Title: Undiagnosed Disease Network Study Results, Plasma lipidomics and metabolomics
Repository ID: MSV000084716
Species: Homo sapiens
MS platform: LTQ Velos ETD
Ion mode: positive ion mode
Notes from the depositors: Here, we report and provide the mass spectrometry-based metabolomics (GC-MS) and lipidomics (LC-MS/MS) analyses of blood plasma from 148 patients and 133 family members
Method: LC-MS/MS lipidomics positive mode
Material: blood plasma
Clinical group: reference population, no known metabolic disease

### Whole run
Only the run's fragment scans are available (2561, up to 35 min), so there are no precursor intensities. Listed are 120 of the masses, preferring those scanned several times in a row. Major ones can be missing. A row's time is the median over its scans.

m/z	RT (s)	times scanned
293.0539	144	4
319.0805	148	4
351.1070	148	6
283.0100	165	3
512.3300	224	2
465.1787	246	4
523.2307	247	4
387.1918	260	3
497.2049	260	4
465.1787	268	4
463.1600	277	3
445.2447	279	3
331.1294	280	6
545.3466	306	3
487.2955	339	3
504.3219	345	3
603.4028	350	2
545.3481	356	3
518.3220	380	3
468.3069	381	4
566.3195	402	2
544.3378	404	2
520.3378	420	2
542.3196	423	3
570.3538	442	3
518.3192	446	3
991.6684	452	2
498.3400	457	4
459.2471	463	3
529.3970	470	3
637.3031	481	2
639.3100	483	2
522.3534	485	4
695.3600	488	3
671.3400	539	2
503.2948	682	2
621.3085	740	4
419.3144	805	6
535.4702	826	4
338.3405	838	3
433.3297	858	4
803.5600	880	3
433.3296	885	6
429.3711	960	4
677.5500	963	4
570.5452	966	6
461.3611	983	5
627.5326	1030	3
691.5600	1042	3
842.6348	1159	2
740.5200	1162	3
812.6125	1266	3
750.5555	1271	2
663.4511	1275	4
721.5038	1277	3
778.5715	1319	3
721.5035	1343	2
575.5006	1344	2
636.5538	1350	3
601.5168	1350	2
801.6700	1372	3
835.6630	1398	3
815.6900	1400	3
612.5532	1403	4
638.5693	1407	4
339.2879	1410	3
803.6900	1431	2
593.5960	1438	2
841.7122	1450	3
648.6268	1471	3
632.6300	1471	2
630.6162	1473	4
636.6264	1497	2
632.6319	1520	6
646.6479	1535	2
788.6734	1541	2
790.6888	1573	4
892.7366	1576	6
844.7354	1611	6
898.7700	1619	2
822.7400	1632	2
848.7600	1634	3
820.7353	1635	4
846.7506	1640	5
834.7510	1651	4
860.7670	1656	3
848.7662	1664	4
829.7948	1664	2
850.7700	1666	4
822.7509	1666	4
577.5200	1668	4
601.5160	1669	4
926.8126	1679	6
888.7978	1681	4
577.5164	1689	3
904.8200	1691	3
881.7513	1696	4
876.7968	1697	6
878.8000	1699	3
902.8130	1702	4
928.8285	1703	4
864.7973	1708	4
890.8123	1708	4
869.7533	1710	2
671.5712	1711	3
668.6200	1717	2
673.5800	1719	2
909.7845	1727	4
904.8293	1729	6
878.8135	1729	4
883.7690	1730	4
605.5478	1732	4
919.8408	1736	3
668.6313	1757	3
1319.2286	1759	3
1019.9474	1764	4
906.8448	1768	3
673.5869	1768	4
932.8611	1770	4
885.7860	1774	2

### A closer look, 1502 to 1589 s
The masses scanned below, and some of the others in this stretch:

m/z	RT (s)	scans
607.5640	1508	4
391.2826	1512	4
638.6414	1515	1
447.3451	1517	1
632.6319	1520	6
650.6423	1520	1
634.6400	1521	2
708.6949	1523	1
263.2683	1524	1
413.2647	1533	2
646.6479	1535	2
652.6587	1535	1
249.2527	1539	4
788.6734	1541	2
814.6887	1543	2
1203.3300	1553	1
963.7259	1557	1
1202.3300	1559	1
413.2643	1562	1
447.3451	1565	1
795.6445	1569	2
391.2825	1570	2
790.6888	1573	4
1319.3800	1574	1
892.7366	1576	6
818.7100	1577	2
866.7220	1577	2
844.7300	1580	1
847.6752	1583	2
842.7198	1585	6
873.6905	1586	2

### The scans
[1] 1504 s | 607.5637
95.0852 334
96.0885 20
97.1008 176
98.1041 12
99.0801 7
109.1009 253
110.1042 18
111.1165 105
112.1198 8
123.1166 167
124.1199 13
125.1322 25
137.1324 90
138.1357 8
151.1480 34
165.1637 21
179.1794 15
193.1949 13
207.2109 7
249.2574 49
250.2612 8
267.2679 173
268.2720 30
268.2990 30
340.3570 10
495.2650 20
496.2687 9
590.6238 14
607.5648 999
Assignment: Composition C39H75O4+; not identified further.
Assigned peaks: 607.5648: C39H75O4+ (precursor); 267.2679: C18H35O+; 249.2574: C18H33+; 179.1794: C13H23+; 165.1637: C12H21+; 151.1480: C11H19+; 137.1324: C10H17+; 125.1322: C9H17+; 123.1166: C9H15+; 111.1165: C8H15+; 109.1009: C8H13+; 97.1008: C7H13+; 95.0852: C7H11+

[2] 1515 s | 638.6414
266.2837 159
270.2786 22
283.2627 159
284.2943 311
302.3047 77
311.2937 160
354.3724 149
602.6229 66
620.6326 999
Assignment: Probably Cer 41:0;O2, C41H83NO3, as [M+H]+.
Assigned peaks: 620.6326: C41H82NO2+; 602.6229: C41H80NO+; 354.3724: C23H48NO+; 311.2937: C20H39O2+; 302.3047: C18H40NO2+; 284.2943: C18H38NO+; 283.2627: C18H35O2+; 266.2837: C18H36N+

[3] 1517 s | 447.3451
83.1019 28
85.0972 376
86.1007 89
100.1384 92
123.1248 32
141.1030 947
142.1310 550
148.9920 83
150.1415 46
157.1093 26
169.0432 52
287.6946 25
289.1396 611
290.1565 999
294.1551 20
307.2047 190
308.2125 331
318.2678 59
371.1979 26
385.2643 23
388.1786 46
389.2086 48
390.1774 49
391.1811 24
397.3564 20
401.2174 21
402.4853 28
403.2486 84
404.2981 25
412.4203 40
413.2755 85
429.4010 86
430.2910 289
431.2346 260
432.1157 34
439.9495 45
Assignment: Best ion formula, uncertain: C28H47O4+. Some main peaks are unassigned, so the spectrum may be mixed.

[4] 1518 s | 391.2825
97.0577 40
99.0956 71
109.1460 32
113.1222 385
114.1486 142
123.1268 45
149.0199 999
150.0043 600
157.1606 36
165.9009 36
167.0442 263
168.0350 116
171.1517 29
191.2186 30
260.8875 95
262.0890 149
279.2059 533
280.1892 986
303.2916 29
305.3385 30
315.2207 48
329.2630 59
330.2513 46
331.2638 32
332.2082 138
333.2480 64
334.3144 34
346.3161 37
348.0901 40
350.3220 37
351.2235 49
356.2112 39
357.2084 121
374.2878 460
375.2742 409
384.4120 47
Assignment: Best ion formula, uncertain: C24H39O4+. Some main peaks are unassigned, so the spectrum may be mixed.

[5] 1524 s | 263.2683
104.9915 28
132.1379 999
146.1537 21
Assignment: Best ion formula, uncertain: C14H35N2O2+.
Assigned peaks: 132.1379: C7H18NO+

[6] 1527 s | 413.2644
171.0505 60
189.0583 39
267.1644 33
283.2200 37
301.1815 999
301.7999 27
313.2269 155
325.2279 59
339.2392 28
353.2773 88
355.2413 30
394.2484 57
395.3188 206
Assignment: Best ion formula, uncertain: C24H38NaO4+. This scan alone may not settle the call.

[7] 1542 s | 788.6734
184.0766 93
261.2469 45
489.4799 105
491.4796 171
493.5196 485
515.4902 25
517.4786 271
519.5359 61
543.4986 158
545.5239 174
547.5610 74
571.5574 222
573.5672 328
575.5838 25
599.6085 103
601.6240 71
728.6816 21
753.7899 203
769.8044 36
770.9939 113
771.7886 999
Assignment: Best ion formula, uncertain: C49H90NO6+.

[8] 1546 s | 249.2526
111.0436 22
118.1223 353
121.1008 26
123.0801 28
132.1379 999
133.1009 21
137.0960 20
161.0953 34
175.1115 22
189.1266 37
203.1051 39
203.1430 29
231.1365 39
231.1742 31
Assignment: Fragments with one fitting formula: 132.1379 C7H18NO+, 118.1223 C6H16NO+.

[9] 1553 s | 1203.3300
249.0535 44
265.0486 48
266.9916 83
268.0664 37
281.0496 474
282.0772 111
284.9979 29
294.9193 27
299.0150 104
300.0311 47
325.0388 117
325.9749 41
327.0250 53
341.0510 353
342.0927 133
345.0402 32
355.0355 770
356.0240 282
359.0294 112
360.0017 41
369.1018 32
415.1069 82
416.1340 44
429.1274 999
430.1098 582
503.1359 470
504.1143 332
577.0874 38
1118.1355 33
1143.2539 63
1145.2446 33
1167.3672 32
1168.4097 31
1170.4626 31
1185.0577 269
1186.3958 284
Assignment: Reads as siloxane background ion. This scan alone may not settle the call.

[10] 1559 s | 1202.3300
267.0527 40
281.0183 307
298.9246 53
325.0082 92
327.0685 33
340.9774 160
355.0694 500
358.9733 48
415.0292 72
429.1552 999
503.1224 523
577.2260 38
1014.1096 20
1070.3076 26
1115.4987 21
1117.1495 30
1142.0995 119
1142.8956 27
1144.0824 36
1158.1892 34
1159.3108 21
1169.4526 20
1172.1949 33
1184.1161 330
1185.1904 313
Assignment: Reads as siloxane background ion. This scan alone may not settle the call.

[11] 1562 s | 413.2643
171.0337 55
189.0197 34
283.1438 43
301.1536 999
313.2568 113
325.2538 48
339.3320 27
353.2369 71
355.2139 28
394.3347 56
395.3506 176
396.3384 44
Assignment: Best ion formula, uncertain: C24H38NaO4+. This scan alone may not settle the call.

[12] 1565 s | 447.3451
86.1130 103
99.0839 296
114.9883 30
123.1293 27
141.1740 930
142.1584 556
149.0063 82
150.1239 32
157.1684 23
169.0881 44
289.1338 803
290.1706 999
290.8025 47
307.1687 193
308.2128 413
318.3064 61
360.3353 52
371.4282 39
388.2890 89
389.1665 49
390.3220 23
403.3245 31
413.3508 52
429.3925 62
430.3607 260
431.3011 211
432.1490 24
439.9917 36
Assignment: Best ion formula, uncertain: C28H47O4+. This scan alone may not settle the call. Some main peaks are unassigned, so the spectrum may be mixed.

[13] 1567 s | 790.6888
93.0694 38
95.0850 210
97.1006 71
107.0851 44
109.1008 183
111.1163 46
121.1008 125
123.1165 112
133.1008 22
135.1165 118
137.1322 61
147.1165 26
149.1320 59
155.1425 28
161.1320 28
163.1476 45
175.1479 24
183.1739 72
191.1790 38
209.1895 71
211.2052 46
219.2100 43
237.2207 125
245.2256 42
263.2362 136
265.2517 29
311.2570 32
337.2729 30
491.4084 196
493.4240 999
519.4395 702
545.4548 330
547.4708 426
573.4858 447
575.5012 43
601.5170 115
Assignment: Level 3: TG 46:3 | C49H88O6 | [M+NH4]+.
Assigned peaks: 601.5170: C39H69O4+; 575.5012: C37H67O4+; 573.4858: C37H65O4+; 547.4708: C35H63O4+; 545.4548: C35H61O4+; 519.4395: C33H59O4+; 493.4240: C31H57O4+; 491.4084: C31H55O4+; 263.2362: C18H31O+; 245.2256: C18H29+; 237.2207: C16H29O+; 219.2100: C16H27+; 211.2052: C14H27O+; 209.1895: C14H25O+; 183.1739: C12H23O+; 163.1476: C12H19+; 149.1320: C11H17+; 137.1322: C10H17+; 135.1165: C10H15+; 123.1165: C9H15+; 121.1008: C9H13+; 111.1163: C8H15+; 109.1008: C8H13+; 107.0851: C8H11+; 97.1006: C7H13+; 95.0850: C7H11+

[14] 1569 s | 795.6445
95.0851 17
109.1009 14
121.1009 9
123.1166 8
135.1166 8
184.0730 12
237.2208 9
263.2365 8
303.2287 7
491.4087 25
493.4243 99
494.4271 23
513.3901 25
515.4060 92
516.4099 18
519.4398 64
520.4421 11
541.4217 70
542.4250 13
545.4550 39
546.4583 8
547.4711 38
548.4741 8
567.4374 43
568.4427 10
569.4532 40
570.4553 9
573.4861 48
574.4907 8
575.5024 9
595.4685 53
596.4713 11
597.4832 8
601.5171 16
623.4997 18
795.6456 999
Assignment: Elutes with scan 13, and together they fit one molecule, C49H88O6, as [M+NH4]+ there and [M+Na]+ here. The ion is then C49H88NaO6+.
Assigned peaks: 795.6456: C49H88NaO6+ (precursor); 623.4997: C39H68NaO4+; 597.4832: C37H66NaO4+; 595.4685: C37H64NaO4+; 575.5024: C37H67O4+; 573.4861: C37H65O4+; 567.4374: C35H60NaO4+; 547.4711: C35H63O4+; 545.4550: C35H61O4+; 519.4398: C33H59O4+; 513.3901: C31H54NaO4+; 493.4243: C31H57O4+; 491.4087: C31H55O4+; 303.2287: C18H32NaO2+; 263.2365: C18H31O+; 237.2208: C16H29O+; 135.1166: C10H15+; 123.1166: C9H15+; 121.1009: C9H13+; 109.1009: C8H13+; 95.0851: C7H11+

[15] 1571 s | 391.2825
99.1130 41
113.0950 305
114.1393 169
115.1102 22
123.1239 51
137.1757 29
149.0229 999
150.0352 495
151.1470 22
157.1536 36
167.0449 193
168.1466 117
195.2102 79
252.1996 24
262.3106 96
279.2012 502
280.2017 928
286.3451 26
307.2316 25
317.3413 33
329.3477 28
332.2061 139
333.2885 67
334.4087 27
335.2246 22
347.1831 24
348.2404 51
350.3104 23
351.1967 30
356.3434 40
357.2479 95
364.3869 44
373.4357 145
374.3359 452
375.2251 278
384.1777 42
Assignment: Composition C24H39O4+; not identified further.
Ranked candidates for C24H38O4 [M+H]+: Di-n-2-propylpentylphthalate, CCCC(CCC)COC(=O)c1ccccc1C(=O)OCC(CCC)CCC, p=4%; Dioctyl Phthalate, CCCCCCCCOC(=O)c1ccccc1C(=O)OCCCCCCCC, p=4%; Diisooctyl phthalate, CC(C)CCCCCOC(=O)c1ccccc1C(=O)OCCCCCC(C)C, p=3%; something else, p=89%
Assigned peaks: 280.2017: C17H28O3+•; 195.2102: C14H27+; 149.0229: C8H5O3+; 113.0950: C7H13O+

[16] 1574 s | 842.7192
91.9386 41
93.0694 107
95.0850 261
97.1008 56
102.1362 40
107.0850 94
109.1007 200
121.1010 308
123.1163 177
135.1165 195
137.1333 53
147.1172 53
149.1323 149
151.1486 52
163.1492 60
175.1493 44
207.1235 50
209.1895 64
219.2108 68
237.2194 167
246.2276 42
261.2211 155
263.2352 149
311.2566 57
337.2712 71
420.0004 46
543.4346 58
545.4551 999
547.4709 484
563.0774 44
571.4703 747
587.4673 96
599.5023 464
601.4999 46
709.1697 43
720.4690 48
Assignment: [M+NH4]+ of TG 50:5, C53H92O6 (rule-based lipid annotation). Sum composition; the individual chains are not resolved.
Assigned peaks: 599.5023: C39H67O4+; 587.4673: C37H63O5+; 571.4703: C37H63O4+; 547.4709: C35H63O4+; 545.4551: C35H61O4+; 311.2566: C19H35O3+; 263.2352: C18H31O+; 261.2211: C18H29O+; 219.2108: C16H27+; 209.1895: C14H25O+; 151.1486: C11H19+; 149.1323: C11H17+; 147.1172: C11H15+; 135.1165: C10H15+; 123.1163: C9H15+; 121.1010: C9H13+; 109.1007: C8H13+; 107.0850: C8H11+; 97.1008: C7H13+; 95.0850: C7H11+; 93.0694: C7H9+

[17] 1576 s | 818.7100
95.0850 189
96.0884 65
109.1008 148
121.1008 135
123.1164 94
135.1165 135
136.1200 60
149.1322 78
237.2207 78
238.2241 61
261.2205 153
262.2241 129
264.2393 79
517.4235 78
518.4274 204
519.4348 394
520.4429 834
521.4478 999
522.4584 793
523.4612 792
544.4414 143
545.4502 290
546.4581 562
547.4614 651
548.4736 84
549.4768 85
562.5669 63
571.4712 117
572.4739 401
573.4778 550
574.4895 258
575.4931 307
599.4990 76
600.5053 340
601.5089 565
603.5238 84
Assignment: Best ion formula, uncertain: C51H94NO6+. What was isolated is the M+2 isotope of that ion.

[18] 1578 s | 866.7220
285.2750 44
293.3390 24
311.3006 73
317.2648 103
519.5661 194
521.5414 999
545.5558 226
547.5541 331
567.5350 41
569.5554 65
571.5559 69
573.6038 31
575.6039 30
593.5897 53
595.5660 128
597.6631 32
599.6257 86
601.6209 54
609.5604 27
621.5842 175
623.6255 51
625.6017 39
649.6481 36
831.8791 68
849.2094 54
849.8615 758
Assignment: Composition C55H96NO6+; not identified further. This scan alone may not settle the call.

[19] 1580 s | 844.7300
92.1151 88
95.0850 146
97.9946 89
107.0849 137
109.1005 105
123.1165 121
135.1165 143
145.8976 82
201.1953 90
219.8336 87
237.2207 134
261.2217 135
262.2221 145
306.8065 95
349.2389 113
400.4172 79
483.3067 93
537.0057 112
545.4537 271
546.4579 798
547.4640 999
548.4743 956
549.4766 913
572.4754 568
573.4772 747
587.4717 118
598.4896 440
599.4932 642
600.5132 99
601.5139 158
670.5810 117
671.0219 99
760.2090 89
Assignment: Best ion formula, uncertain: C53H96NO6+. What was isolated is the M+2 isotope of that ion.

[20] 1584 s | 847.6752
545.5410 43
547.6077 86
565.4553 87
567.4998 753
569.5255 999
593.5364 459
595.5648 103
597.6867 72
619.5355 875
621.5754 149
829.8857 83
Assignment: Comes out with scan 16, and together they fit one molecule, C53H92O6, as [M+NH4]+ there and [M+Na]+ here. So this ion is probably C53H92NaO6+.

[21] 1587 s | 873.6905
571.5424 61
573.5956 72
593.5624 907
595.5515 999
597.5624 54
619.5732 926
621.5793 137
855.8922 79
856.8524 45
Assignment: Composition C55H94NaO6+; not identified further. This scan alone may not settle the call.

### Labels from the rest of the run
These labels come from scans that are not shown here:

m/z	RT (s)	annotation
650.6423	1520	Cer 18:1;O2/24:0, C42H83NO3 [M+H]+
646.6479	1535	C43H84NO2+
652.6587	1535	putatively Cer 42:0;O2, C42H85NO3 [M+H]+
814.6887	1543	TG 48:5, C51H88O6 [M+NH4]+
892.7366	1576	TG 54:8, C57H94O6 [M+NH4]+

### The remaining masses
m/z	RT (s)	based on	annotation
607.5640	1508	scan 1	C39H75O4+
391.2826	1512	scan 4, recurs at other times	tentatively C24H39O4+ (the spectrum may be mixed) (perhaps background, or a peak's tail)
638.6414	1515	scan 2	likely Cer 41:0;O2, C41H83NO3 [M+H]+
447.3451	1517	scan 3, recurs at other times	tentatively C28H47O4+ (the spectrum may be mixed) (perhaps background, or a peak's tail)
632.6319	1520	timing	probably [M+H-H2O]+ of the molecule that gives 650.6423 (Cer 18:1;O2/24:0)
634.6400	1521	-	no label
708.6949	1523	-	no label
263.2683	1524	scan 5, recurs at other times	tentatively C14H35N2O2+ (perhaps background, or a peak's tail)
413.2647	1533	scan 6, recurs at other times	tentatively C24H38NaO4+ (perhaps background, or a peak's tail)
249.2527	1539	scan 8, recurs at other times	no label (perhaps background, or a peak's tail)
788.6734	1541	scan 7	tentatively C49H90NO6+
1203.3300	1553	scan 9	probably a siloxane background ion
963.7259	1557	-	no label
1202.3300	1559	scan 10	probably a siloxane background ion
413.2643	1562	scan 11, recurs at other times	tentatively C24H38NaO4+ (perhaps background, or a peak's tail)
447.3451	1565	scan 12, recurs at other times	tentatively C28H47O4+ (the spectrum may be mixed) (perhaps background, or a peak's tail)
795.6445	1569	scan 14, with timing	probably [M+Na]+ of the molecule that gives 790.6888 (TG 46:3)
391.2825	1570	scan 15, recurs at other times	C24H39O4+ (perhaps background, or a peak's tail)
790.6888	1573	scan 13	TG 46:3, C49H88O6 [M+NH4]+
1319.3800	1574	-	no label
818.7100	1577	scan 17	perhaps an isotope peak of C51H94NO6+
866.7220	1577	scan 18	probably C55H96NO6+
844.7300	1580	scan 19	perhaps an isotope peak of C53H96NO6+
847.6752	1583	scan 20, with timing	probably [M+Na]+ of the molecule that gives 842.7198 (TG 50:5)
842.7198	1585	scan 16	TG 50:5, C53H92O6 [M+NH4]+
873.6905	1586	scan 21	probably C55H94NaO6+

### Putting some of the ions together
- At 1520 s, 2 masses probably come from one molecule, Cer 18:1;O2/24:0 (C42H83NO3): 650.6423 [M+H]+ and 632.6319 [M+H-H2O]+.
- At 1573 s, 2 masses probably come from one molecule, TG 46:3 (C49H88O6): 790.6888 [M+NH4]+ and 795.6445 [M+Na]+.
- At 1585 s, 2 masses probably come from one molecule, TG 50:5 (C53H92O6): 842.7198 [M+NH4]+ and 847.6752 [M+Na]+.